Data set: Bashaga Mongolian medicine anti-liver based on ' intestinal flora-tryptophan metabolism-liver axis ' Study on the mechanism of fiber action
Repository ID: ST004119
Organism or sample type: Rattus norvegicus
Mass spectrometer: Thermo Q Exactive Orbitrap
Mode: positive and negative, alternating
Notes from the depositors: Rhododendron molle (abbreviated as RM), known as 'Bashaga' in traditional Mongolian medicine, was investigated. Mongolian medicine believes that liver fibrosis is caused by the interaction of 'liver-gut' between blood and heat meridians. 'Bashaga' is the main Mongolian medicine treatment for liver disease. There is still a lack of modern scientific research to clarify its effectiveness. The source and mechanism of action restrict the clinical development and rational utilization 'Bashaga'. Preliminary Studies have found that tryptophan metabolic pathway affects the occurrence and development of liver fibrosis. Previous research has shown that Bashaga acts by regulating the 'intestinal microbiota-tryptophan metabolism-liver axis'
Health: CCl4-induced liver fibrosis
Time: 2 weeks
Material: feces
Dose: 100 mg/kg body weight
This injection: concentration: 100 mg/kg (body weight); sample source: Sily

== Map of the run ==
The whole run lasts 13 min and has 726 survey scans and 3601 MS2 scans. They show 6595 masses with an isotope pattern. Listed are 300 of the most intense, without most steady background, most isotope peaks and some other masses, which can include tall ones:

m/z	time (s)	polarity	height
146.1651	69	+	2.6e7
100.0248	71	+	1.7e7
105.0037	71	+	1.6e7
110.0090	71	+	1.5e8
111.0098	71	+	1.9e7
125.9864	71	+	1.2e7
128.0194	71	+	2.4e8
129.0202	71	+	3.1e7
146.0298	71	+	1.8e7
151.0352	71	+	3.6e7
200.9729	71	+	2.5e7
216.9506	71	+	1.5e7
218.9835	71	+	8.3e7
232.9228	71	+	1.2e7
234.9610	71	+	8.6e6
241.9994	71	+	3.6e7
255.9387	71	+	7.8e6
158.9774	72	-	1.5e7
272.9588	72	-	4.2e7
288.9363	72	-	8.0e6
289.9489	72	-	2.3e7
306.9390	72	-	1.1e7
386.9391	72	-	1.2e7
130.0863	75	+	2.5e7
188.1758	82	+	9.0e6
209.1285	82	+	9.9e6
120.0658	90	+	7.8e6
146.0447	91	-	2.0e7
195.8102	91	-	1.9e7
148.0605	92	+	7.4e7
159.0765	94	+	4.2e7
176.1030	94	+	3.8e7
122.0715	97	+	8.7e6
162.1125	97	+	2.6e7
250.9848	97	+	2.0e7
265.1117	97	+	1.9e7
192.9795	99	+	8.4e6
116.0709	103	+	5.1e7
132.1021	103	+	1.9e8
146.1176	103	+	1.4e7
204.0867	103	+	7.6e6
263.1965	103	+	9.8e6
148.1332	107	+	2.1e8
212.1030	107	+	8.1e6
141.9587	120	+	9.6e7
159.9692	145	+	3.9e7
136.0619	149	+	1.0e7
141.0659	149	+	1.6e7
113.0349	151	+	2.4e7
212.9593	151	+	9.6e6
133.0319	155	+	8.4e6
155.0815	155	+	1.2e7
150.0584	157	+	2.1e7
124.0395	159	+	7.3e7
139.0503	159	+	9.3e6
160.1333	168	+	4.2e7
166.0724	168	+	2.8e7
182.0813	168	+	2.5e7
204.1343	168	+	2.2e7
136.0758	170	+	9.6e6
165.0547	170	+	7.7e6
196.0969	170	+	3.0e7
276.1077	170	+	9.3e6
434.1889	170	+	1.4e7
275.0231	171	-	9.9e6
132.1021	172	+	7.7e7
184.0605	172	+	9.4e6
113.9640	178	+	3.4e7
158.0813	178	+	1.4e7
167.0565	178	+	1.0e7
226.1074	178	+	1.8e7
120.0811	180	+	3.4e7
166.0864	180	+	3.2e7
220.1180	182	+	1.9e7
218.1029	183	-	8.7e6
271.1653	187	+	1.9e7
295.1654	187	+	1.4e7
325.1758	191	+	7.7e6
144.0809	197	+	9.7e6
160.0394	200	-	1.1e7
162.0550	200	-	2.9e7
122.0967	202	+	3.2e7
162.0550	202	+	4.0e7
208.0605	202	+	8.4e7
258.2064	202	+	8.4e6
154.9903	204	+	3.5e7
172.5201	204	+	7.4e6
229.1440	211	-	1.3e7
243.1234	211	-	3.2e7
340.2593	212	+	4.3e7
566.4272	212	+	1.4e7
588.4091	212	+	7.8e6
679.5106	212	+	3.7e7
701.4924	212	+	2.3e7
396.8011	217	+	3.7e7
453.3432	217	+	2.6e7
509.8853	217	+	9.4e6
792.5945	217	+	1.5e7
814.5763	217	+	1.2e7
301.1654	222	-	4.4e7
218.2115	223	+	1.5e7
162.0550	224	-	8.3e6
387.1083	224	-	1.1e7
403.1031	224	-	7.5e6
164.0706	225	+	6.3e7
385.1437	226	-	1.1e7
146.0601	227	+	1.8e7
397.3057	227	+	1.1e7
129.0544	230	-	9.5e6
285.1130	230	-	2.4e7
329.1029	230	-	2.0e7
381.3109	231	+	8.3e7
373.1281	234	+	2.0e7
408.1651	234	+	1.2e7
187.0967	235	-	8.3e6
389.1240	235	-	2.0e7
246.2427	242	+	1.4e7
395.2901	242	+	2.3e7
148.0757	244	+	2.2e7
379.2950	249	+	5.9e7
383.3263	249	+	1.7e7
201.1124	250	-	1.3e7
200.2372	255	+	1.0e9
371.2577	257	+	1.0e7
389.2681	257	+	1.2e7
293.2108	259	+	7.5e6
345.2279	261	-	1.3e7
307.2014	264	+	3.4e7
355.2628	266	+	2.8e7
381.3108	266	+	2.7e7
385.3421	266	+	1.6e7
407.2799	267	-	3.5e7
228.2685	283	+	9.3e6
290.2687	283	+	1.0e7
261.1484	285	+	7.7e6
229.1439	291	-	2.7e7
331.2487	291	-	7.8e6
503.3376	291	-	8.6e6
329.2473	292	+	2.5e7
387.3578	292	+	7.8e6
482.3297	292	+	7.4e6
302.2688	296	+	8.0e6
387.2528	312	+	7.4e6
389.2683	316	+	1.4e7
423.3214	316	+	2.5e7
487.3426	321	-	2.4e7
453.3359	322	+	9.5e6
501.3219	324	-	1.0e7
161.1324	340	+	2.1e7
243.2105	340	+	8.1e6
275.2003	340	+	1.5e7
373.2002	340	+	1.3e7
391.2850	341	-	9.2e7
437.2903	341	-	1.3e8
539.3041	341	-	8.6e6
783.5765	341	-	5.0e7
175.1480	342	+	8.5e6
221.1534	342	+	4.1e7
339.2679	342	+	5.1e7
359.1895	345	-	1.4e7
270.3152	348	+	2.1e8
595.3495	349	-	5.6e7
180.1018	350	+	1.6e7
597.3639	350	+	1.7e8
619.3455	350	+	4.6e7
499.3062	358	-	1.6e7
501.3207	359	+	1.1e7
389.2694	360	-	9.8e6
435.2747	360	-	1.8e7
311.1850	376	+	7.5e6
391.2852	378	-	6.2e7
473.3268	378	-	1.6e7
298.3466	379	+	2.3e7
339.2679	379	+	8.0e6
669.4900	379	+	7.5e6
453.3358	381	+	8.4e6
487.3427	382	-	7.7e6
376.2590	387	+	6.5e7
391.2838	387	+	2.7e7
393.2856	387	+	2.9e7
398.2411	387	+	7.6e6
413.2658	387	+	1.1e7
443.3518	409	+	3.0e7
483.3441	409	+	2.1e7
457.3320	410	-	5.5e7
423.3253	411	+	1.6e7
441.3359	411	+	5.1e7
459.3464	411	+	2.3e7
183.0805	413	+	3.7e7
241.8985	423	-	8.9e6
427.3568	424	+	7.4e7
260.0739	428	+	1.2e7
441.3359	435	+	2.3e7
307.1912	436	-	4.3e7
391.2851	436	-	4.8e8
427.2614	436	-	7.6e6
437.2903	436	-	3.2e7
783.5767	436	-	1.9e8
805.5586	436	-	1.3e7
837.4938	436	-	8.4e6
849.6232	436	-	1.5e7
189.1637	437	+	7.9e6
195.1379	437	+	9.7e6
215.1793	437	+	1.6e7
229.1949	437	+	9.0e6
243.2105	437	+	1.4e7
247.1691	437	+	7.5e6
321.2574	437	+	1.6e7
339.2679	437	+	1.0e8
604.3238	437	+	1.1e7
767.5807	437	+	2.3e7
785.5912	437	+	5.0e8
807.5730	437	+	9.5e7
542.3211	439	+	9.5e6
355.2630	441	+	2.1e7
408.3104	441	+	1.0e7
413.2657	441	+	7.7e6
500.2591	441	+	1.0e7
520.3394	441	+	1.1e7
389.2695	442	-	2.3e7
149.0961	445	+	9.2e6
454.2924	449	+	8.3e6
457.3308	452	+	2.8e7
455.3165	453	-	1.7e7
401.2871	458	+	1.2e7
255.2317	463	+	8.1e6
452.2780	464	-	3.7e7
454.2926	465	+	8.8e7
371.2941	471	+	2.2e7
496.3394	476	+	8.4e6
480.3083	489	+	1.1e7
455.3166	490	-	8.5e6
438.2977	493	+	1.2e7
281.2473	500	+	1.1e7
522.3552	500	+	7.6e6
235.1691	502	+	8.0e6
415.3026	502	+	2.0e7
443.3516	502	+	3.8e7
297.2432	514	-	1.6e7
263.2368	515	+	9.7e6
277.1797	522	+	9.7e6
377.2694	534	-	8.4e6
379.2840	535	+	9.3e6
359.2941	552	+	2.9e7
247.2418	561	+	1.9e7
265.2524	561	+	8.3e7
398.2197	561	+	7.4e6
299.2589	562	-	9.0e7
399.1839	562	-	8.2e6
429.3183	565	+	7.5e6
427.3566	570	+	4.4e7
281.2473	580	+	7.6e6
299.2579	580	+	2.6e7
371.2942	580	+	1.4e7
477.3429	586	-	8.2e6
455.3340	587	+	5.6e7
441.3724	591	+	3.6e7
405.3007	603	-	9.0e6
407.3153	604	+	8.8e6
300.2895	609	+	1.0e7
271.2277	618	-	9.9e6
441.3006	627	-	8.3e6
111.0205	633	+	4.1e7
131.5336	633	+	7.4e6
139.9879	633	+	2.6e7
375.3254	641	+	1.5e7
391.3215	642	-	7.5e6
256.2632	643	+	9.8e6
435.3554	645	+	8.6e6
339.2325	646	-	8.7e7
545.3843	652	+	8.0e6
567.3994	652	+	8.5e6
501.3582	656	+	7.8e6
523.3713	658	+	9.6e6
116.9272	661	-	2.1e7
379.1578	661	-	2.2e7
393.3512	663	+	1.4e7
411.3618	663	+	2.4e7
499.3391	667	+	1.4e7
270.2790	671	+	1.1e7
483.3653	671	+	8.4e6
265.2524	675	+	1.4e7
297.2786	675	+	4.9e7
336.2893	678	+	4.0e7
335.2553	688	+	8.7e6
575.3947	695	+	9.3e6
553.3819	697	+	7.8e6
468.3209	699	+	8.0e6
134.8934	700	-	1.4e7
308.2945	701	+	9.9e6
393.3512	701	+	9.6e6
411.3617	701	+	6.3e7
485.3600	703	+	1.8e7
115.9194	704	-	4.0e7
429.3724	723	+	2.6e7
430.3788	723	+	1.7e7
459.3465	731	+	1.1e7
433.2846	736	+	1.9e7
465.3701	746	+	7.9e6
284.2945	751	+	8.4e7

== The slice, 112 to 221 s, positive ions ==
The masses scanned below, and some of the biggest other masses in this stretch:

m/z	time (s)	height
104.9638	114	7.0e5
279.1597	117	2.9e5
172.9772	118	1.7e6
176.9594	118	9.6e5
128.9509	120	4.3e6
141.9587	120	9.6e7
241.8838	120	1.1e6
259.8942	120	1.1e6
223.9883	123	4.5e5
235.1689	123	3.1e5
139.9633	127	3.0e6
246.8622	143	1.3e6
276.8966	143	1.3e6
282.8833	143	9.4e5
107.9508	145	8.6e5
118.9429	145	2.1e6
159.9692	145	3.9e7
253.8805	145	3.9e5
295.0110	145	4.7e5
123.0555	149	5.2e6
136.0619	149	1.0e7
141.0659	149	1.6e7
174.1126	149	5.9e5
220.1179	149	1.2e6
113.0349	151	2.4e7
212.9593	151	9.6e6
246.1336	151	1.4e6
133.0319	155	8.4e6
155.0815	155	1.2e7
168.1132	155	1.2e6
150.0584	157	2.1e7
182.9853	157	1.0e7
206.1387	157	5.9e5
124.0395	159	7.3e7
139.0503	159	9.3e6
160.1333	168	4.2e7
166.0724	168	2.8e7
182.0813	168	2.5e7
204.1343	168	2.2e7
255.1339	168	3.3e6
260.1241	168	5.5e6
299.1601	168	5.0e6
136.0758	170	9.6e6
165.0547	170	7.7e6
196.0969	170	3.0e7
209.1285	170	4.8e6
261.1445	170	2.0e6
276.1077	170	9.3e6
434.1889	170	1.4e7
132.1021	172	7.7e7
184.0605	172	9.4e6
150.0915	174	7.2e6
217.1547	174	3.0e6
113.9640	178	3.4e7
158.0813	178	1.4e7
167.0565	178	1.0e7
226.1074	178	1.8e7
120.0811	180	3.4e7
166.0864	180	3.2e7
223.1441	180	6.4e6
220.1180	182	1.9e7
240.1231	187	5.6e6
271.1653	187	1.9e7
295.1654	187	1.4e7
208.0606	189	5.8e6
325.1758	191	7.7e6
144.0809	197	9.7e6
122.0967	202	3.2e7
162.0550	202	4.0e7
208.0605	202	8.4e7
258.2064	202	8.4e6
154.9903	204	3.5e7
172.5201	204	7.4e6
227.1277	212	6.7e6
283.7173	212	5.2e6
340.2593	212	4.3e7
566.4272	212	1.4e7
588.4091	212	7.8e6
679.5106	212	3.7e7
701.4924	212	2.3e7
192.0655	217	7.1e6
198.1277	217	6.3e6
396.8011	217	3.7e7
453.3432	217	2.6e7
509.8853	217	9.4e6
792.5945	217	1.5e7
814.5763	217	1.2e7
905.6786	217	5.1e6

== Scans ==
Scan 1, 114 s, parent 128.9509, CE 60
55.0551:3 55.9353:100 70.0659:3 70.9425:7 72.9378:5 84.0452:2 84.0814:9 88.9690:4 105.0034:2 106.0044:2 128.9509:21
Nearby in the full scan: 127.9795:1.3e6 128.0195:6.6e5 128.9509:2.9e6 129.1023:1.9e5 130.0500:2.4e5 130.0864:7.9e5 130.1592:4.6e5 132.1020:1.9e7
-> Likely inorganic or metal-containing ion.

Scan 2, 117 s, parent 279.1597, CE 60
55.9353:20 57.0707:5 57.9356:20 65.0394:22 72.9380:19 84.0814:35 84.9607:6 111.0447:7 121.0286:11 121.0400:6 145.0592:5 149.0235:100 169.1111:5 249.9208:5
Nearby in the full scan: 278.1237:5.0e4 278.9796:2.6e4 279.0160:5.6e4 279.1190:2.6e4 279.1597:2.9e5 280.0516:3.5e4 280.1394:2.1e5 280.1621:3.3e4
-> By mass alone: 149.0235 C8H5O3+, 121.0286 C7H5O2+, 111.0447 C6H7O2+, 84.0814 C5H10N+. Often a marker: 149.0235 (phthalate), 84.0814 (lysine or pipecolate immonium); isomers are possible.

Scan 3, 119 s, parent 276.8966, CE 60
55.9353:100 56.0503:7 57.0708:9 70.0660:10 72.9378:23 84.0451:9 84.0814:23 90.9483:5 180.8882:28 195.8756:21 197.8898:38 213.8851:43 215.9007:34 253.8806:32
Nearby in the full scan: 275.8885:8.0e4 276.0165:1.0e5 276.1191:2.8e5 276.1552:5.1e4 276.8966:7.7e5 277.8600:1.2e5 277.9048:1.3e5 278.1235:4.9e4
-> Likely inorganic or metal-containing ion.

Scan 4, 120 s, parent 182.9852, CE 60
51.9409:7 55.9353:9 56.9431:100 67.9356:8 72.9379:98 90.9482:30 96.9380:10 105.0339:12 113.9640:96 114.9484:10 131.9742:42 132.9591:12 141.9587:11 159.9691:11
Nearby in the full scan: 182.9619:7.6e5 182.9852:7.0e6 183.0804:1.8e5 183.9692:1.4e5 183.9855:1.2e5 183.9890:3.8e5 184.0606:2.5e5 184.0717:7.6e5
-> Likely inorganic or metal-containing ion.

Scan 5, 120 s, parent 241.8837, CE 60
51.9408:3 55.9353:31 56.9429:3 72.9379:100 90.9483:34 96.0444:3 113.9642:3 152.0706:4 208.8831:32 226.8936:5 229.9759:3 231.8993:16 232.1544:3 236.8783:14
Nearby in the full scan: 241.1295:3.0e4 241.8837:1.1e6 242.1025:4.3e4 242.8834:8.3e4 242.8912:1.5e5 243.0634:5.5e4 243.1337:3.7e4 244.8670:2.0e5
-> Likely inorganic or metal-containing ion.

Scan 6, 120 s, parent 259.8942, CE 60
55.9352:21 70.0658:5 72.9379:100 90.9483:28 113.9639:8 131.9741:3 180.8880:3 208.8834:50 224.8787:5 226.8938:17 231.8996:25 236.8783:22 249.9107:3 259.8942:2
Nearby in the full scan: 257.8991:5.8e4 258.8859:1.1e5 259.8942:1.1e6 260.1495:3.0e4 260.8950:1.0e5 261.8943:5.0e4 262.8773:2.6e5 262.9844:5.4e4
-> Likely inorganic or metal-containing ion.

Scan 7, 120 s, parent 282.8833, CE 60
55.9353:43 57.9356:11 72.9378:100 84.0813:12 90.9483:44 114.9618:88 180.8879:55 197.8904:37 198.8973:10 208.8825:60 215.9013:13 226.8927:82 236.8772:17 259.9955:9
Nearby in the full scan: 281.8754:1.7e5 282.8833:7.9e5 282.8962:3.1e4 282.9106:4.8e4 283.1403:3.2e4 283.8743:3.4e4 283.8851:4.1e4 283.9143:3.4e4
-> Likely inorganic or metal-containing ion.

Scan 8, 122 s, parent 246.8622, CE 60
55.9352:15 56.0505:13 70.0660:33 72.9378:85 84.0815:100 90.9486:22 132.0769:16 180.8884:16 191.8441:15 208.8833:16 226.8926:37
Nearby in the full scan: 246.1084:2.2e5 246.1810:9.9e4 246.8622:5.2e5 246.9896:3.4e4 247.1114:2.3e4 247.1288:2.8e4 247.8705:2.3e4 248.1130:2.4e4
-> Likely inorganic or metal-containing ion. This scan alone may not settle the call.

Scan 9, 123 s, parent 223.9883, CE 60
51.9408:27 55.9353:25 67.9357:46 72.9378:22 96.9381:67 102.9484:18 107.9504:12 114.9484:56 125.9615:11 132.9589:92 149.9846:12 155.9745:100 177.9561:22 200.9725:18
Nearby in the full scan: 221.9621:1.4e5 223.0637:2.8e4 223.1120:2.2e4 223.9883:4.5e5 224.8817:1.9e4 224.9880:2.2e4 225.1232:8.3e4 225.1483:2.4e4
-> Likely inorganic or metal-containing ion.

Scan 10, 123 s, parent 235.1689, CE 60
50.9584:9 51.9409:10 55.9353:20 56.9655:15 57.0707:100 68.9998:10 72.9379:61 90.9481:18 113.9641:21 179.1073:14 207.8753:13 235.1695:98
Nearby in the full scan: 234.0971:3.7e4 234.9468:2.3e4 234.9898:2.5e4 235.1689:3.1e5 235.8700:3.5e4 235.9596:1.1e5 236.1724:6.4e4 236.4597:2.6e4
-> Likely formula C15H22O2 ([M+H]+, ion C15H23O2+).

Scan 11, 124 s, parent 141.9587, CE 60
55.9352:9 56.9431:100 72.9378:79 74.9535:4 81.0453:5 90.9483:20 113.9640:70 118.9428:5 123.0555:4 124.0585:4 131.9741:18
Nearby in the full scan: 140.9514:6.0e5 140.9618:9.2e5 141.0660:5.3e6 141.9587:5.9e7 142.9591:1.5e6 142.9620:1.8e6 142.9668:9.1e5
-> Likely inorganic or metal-containing ion.

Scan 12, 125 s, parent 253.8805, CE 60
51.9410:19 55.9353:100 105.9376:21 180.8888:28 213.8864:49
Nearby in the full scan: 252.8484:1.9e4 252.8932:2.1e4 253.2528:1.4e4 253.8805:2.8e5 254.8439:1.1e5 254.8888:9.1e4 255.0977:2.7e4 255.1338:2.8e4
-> Likely inorganic or metal-containing ion.

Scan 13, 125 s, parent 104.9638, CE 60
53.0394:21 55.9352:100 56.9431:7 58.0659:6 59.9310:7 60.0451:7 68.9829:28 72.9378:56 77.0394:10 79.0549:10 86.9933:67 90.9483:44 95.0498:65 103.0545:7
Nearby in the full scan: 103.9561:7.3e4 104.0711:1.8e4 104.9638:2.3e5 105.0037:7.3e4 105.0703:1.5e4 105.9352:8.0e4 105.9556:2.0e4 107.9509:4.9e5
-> Mass differences fit CH4O to 72.9378.

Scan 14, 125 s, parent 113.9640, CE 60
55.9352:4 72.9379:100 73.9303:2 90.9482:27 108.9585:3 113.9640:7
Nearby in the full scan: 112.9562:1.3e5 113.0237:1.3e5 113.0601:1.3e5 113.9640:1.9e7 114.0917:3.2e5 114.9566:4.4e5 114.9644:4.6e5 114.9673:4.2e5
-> Probably not a sample metabolite as such: iron adduct ion, FeC2H4NO+.

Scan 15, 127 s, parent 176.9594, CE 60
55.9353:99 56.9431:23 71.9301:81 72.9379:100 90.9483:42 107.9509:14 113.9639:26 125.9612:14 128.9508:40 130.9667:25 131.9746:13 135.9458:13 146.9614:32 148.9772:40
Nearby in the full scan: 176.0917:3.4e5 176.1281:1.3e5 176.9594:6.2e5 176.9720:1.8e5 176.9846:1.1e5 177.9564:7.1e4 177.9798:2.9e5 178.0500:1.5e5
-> Likely inorganic or metal-containing ion.

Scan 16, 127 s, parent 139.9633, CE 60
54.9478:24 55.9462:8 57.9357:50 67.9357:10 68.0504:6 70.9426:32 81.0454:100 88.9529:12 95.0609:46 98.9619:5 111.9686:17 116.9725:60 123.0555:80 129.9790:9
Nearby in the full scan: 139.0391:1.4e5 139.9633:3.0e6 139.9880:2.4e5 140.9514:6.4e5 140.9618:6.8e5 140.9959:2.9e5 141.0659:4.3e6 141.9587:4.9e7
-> Likely inorganic or metal-containing ion.

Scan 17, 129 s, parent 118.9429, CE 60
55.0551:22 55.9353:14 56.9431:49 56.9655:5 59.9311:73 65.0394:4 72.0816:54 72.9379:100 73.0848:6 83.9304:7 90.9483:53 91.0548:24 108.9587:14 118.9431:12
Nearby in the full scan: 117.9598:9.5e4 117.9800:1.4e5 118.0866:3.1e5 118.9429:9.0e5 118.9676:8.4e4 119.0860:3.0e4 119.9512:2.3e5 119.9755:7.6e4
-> Likely inorganic or metal-containing ion.

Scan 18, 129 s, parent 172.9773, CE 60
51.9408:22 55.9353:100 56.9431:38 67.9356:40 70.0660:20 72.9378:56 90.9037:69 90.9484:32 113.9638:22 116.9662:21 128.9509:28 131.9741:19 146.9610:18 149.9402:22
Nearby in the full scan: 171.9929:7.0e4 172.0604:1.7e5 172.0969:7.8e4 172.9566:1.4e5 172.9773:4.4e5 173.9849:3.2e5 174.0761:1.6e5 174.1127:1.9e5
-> Likely inorganic or metal-containing ion.

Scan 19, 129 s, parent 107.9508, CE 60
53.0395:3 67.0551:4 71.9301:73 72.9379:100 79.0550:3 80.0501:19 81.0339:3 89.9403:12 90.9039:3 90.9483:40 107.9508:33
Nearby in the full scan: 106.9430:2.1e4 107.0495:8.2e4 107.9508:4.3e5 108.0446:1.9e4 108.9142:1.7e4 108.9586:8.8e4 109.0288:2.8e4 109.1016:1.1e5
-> Likely inorganic or metal-containing ion.

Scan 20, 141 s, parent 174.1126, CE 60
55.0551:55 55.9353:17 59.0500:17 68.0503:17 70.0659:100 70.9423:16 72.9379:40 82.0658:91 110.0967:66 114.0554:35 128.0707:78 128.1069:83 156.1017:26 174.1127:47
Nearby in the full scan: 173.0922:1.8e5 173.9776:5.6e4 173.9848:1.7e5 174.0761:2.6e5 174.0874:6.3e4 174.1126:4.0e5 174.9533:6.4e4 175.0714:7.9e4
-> Likely formula C8H15NO3 ([M+H]+, ion C8H16NO3+).
Fragment ions: 55.0551 C4H7+; 59.0500 C3H7O+; 68.0503 C4H6N+; 70.0659 C4H8N+; 82.0658 C5H8N+; 110.0967 C7H12N+; 114.0554 C5H8NO2+; 128.0707 C6H10NO2+; 128.1069 C7H14NO+; 156.1017 C8H14NO2+; 174.1127 precursor

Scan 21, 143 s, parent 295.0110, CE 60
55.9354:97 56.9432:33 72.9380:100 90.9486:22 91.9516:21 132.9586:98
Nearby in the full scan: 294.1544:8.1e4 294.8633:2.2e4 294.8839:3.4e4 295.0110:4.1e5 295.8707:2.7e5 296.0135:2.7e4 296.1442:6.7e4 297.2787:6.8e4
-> Likely inorganic or metal-containing ion.

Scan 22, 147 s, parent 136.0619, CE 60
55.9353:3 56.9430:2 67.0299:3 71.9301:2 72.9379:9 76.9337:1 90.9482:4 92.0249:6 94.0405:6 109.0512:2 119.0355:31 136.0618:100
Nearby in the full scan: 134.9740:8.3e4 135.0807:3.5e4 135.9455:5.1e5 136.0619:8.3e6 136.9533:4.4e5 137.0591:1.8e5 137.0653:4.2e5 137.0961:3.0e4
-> The ion is C5H6N5+. Class: Imidazopyrimidines.
Fragment ions: 67.0299 C3H3N2+; 92.0249 C4H2N3+; 94.0405 C4H4N3+; 109.0512 C4H5N4+; 119.0355 C5H3N4+; 136.0618 precursor

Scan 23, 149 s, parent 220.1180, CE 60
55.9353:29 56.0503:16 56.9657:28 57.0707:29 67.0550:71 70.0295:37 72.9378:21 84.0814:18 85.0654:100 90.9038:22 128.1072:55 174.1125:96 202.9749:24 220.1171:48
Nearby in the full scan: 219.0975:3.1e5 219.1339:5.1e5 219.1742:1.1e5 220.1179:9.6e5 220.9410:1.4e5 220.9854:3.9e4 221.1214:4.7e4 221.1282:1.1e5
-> Likely formula C9H17NO5 ([M+H]+, ion C9H18NO5+). Class: Carboxylic acids and derivatives.
Fragment ions: 56.0503 C3H6N+; 57.0707 C4H9+; 67.0550 C5H7+; 70.0295 C3H4NO+; 84.0814 C5H10N+; 85.0654 C5H9O+; 128.1072 C7H14NO+; 174.1125 C8H16NO3+; 220.1171 precursor

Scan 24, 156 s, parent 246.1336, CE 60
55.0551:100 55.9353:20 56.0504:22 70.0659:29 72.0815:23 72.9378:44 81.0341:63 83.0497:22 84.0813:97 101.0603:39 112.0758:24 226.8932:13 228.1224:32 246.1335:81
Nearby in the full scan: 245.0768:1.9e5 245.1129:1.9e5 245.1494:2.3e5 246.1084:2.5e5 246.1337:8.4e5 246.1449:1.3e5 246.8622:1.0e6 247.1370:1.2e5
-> The ion is C11H20NO5+.
Fragment ions: 55.0551 C4H7+; 56.0504 C3H6N+; 70.0659 C4H8N+; 72.0815 C4H10N+; 81.0341 C5H5O+; 83.0497 C5H7O+; 84.0813 C5H10N+; 101.0603 C5H9O2+; 112.0758 C6H10NO+; 246.1335 precursor

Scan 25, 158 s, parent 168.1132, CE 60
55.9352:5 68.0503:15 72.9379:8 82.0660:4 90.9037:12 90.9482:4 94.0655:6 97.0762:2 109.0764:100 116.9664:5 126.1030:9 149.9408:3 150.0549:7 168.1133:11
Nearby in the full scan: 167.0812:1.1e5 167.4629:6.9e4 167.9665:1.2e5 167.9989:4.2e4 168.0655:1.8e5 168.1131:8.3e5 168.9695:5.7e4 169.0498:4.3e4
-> Likely formula C8H13N3O ([M+H]+, ion C8H14N3O+).
Ranked candidates for C8H13N3O [M+H]+: N-[2-(1-methylimidazol-4-yl)ethyl]acetamide, CC(=O)NCCc1cn(C)cn1 0.33; none of these 0.67
Fragment ions: 68.0503 C4H6N+; 94.0655 C6H8N+; 109.0764 C6H9N2+; 126.1030 C6H12N3+; 168.1133 precursor

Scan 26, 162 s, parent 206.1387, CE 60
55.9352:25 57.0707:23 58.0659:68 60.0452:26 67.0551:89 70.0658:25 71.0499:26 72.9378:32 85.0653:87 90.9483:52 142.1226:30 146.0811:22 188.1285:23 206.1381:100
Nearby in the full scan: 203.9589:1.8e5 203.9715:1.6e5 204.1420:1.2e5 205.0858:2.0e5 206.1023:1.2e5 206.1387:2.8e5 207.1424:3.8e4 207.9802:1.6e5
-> Likely formula C9H19NO4 ([M+H]+, ion C9H20NO4+).
Fragment ions: 57.0707 C4H9+; 58.0659 C3H8N+; 60.0452 C2H6NO+; 67.0551 C5H7+; 70.0658 C4H8N+; 71.0499 C4H7O+; 85.0653 C5H9O+; 142.1226 C8H16NO+; 146.0811 C6H12NO3+; 188.1285 C9H18NO3+; 206.1381 precursor

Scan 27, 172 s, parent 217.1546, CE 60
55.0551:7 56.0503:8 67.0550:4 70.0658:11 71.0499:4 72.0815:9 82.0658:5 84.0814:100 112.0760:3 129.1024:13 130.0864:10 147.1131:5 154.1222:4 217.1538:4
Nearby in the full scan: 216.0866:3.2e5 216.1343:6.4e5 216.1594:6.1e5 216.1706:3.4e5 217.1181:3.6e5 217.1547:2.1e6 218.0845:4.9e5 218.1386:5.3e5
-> Likely formula C10H20N2O3 ([M+H]+, ion C10H21N2O3+). Class: Carboxylic acids and derivatives.
Ranked candidates for C10H20N2O3 [M+H]+: 2-amino-6-morpholin-4-ylhexanoic acid, NC(CCCCN1CCOCC1)C(=O)O 0.16; none of these 0.84
Fragment ions: 55.0551 C4H7+; 56.0503 C3H6N+; 67.0550 C5H7+; 70.0658 C4H8N+; 71.0499 C4H7O+; 72.0815 C4H10N+; 82.0658 C5H8N+; 84.0814 C5H10N+; 129.1024 C6H13N2O+; 130.0864 C6H12NO2+; 147.1131 C6H15N2O2+; 217.1538 precursor

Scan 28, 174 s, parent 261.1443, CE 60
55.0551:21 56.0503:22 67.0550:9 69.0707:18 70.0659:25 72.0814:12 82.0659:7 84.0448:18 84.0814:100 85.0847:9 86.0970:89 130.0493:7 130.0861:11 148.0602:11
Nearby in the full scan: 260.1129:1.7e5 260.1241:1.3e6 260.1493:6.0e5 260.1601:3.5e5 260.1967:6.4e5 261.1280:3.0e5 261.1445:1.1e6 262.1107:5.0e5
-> Likely formula C11H20N2O5 ([M+H]+, ion C11H21N2O5+). Class: Carboxylic acids and derivatives.
Ranked candidates for C11H20N2O5 [M+H]+: Leu-Glu, CC(C)CC(N)C(=O)NC(CCC(=O)O)C(=O)O 0.07; Isoleucylglutamate, CCC(C)C(N)C(=O)NC(CCC(=O)O)C(=O)O 0.06; none of these 0.87
Fragment ions: 55.0551 C4H7+; 56.0503 C3H6N+; 67.0550 C5H7+; 69.0707 C5H9+; 70.0659 C4H8N+; 72.0814 C4H10N+; 82.0659 C5H8N+; 84.0448 C4H6NO+; 84.0814 C5H10N+; 86.0970 C5H12N+; 130.0861 C6H12NO2+; 148.0602 C5H10NO4+

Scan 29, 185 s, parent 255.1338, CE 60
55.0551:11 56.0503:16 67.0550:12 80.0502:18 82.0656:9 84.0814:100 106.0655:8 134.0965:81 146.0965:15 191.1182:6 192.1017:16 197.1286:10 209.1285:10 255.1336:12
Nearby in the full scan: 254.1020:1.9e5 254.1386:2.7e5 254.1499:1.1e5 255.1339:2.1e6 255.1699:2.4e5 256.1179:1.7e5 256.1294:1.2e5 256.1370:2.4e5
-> Likely formula C12H18N2O4 ([M+H]+, ion C12H19N2O4+). This scan alone may not settle the call.
Ranked candidates for C12H18N2O4 [M+H]+: NC(CCCCn1cccc1C(=O)CO)C(=O)O (in silico) 0.10; none of these 0.90
Fragment ions: 55.0551 C4H7+; 56.0503 C3H6N+; 67.0550 C5H7+; 80.0502 C5H6N+; 82.0656 C5H8N+; 84.0814 C5H10N+; 106.0655 C7H8N+; 134.0965 C9H12N+; 146.0965 C10H12N+; 191.1182 C11H15N2O+; 197.1286 C10H17N2O2+; 209.1285 C11H17N2O2+; 255.1336 precursor

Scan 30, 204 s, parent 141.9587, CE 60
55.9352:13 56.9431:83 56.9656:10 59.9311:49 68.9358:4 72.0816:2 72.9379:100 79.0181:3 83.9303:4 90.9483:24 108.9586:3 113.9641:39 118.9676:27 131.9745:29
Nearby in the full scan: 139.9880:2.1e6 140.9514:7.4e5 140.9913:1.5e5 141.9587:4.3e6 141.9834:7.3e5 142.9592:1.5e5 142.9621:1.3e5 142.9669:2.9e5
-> Likely inorganic or metal-containing ion.

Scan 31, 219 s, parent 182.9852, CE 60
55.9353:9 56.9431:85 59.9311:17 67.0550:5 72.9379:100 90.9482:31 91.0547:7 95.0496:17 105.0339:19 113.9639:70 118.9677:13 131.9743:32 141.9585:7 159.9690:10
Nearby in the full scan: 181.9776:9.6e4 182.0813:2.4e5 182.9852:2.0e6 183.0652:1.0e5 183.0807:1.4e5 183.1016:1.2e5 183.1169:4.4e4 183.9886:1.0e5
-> Likely inorganic or metal-containing ion.

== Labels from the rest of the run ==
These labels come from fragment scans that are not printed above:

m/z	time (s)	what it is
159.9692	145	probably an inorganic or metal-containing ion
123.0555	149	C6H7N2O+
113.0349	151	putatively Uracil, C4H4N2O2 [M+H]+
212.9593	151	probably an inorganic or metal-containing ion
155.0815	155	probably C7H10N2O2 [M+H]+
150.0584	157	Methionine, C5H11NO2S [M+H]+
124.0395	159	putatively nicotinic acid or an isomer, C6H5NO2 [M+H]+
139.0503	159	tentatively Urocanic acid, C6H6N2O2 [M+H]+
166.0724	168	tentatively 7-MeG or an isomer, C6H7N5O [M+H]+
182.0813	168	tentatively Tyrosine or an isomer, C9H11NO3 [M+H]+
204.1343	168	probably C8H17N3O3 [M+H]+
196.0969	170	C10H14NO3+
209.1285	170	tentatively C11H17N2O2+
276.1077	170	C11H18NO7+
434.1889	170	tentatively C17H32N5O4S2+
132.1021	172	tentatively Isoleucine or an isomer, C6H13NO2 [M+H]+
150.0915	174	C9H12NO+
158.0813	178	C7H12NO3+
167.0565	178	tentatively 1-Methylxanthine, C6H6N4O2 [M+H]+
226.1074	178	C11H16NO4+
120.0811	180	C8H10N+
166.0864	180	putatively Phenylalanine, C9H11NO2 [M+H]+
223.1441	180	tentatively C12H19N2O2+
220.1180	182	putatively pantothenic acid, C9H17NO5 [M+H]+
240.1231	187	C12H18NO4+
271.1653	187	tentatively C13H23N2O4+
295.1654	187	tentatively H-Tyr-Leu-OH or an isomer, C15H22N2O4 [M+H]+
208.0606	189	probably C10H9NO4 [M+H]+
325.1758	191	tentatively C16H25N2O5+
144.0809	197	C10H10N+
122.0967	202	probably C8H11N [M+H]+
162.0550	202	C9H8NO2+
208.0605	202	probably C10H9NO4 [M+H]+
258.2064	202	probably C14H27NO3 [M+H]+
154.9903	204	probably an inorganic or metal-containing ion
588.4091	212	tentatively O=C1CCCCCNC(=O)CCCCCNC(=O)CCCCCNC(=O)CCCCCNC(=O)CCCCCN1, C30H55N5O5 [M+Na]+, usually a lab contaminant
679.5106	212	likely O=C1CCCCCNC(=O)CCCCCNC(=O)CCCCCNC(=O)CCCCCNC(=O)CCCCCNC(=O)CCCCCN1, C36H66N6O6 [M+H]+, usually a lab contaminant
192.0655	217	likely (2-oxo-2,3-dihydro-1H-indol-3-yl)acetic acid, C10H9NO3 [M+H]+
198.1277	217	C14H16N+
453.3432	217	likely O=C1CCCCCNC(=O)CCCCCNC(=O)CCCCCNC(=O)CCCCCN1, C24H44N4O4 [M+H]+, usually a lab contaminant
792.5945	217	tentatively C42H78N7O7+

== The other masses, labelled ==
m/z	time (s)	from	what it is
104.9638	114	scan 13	not assigned
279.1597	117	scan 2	not assigned
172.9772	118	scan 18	probably an inorganic or metal-containing ion
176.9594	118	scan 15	probably an inorganic or metal-containing ion
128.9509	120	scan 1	probably an inorganic or metal-containing ion
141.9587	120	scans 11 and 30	probably an inorganic or metal-containing ion
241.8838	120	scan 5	probably an inorganic or metal-containing ion
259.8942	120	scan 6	probably an inorganic or metal-containing ion
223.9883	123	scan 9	probably an inorganic or metal-containing ion
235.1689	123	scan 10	probably C15H22O2 [M+H]+
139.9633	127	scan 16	probably an inorganic or metal-containing ion
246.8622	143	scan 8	probably an inorganic or metal-containing ion
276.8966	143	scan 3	probably an inorganic or metal-containing ion
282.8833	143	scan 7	probably an inorganic or metal-containing ion
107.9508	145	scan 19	probably an inorganic or metal-containing ion
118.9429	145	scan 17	probably an inorganic or metal-containing ion
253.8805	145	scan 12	probably an inorganic or metal-containing ion
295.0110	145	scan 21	probably an inorganic or metal-containing ion
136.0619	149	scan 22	C5H6N5+
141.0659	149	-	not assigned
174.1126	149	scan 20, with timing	C8H16NO3+, probably an in-source fragment of the molecule that gives 220.1179 (C9H17NO5)
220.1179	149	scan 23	probably C9H17NO5 [M+H]+
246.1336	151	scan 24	C11H20NO5+
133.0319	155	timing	probably [M+H-NH3]+ of the molecule that gives 150.0584 (Methionine)
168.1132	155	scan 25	probably C8H13N3O [M+H]+
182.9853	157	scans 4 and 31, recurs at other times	probably an inorganic or metal-containing ion (perhaps background, or a peak's tail)
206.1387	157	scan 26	probably C9H19NO4 [M+H]+
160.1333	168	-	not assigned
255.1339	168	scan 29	probably C12H18N2O4 [M+H]+
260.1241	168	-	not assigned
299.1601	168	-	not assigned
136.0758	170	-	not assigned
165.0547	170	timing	probably [M+H-NH3]+ of the molecule that gives 182.0813 (tentatively Tyrosine or an isomer)
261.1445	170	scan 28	probably C11H20N2O5 [M+H]+
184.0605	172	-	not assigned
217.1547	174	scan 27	probably C10H20N2O3 [M+H]+
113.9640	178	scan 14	probably an iron adduct ion
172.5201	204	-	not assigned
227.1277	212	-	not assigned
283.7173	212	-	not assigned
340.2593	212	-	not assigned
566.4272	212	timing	probably [M+H]+ of the molecule that gives 588.4091 (C30H55N5O5), usually a lab contaminant
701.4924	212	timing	probably [M+Na]+ of the molecule that gives 679.5106 (C36H66N6O6), usually a lab contaminant
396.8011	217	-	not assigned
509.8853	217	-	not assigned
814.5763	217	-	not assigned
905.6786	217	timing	probably [2M+H]+ of the molecule that gives 453.3432 (likely O=C1CCCCCNC(=O)CCCCCNC(=O)CCCCCNC(=O)CCCCCN1), usually a lab contaminant

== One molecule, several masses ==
- At 149 s, 2 masses probably come from one molecule, C9H17NO5: 220.1179 [M+H]+ and 174.1126 fragment.
- At 157 s, 2 masses probably come from one molecule, Methionine (C5H11NO2S): 150.0584 [M+H]+ and 133.0319 [M+H-NH3]+.
- At 168 s, 2 masses probably come from one molecule, tentatively Tyrosine or an isomer (C9H11NO3): 182.0813 [M+H]+ and 165.0547 [M+H-NH3]+.
- At 212 s, 2 masses probably come from one molecule, likely O=C1CCCCCNC(=O)CCCCCNC(=O)CCCCCNC(=O)CCCCCNC(=O)CCCCCNC(=O)CCCCCN1 (C36H66N6O6), usually a lab contaminant: 679.5106 [M+H]+ and 701.4924 [M+Na]+.
- At 212 s, 2 masses probably come from one molecule, tentatively O=C1CCCCCNC(=O)CCCCCNC(=O)CCCCCNC(=O)CCCCCNC(=O)CCCCCN1 (C30H55N5O5), usually a lab contaminant: 588.4091 [M+Na]+ and 566.4272 [M+H]+.
- At 217 s, 2 masses probably come from one molecule, likely O=C1CCCCCNC(=O)CCCCCNC(=O)CCCCCNC(=O)CCCCCN1 (C24H44N4O4), usually a lab contaminant: 453.3432 [M+H]+ and 905.6786 [2M+H]+.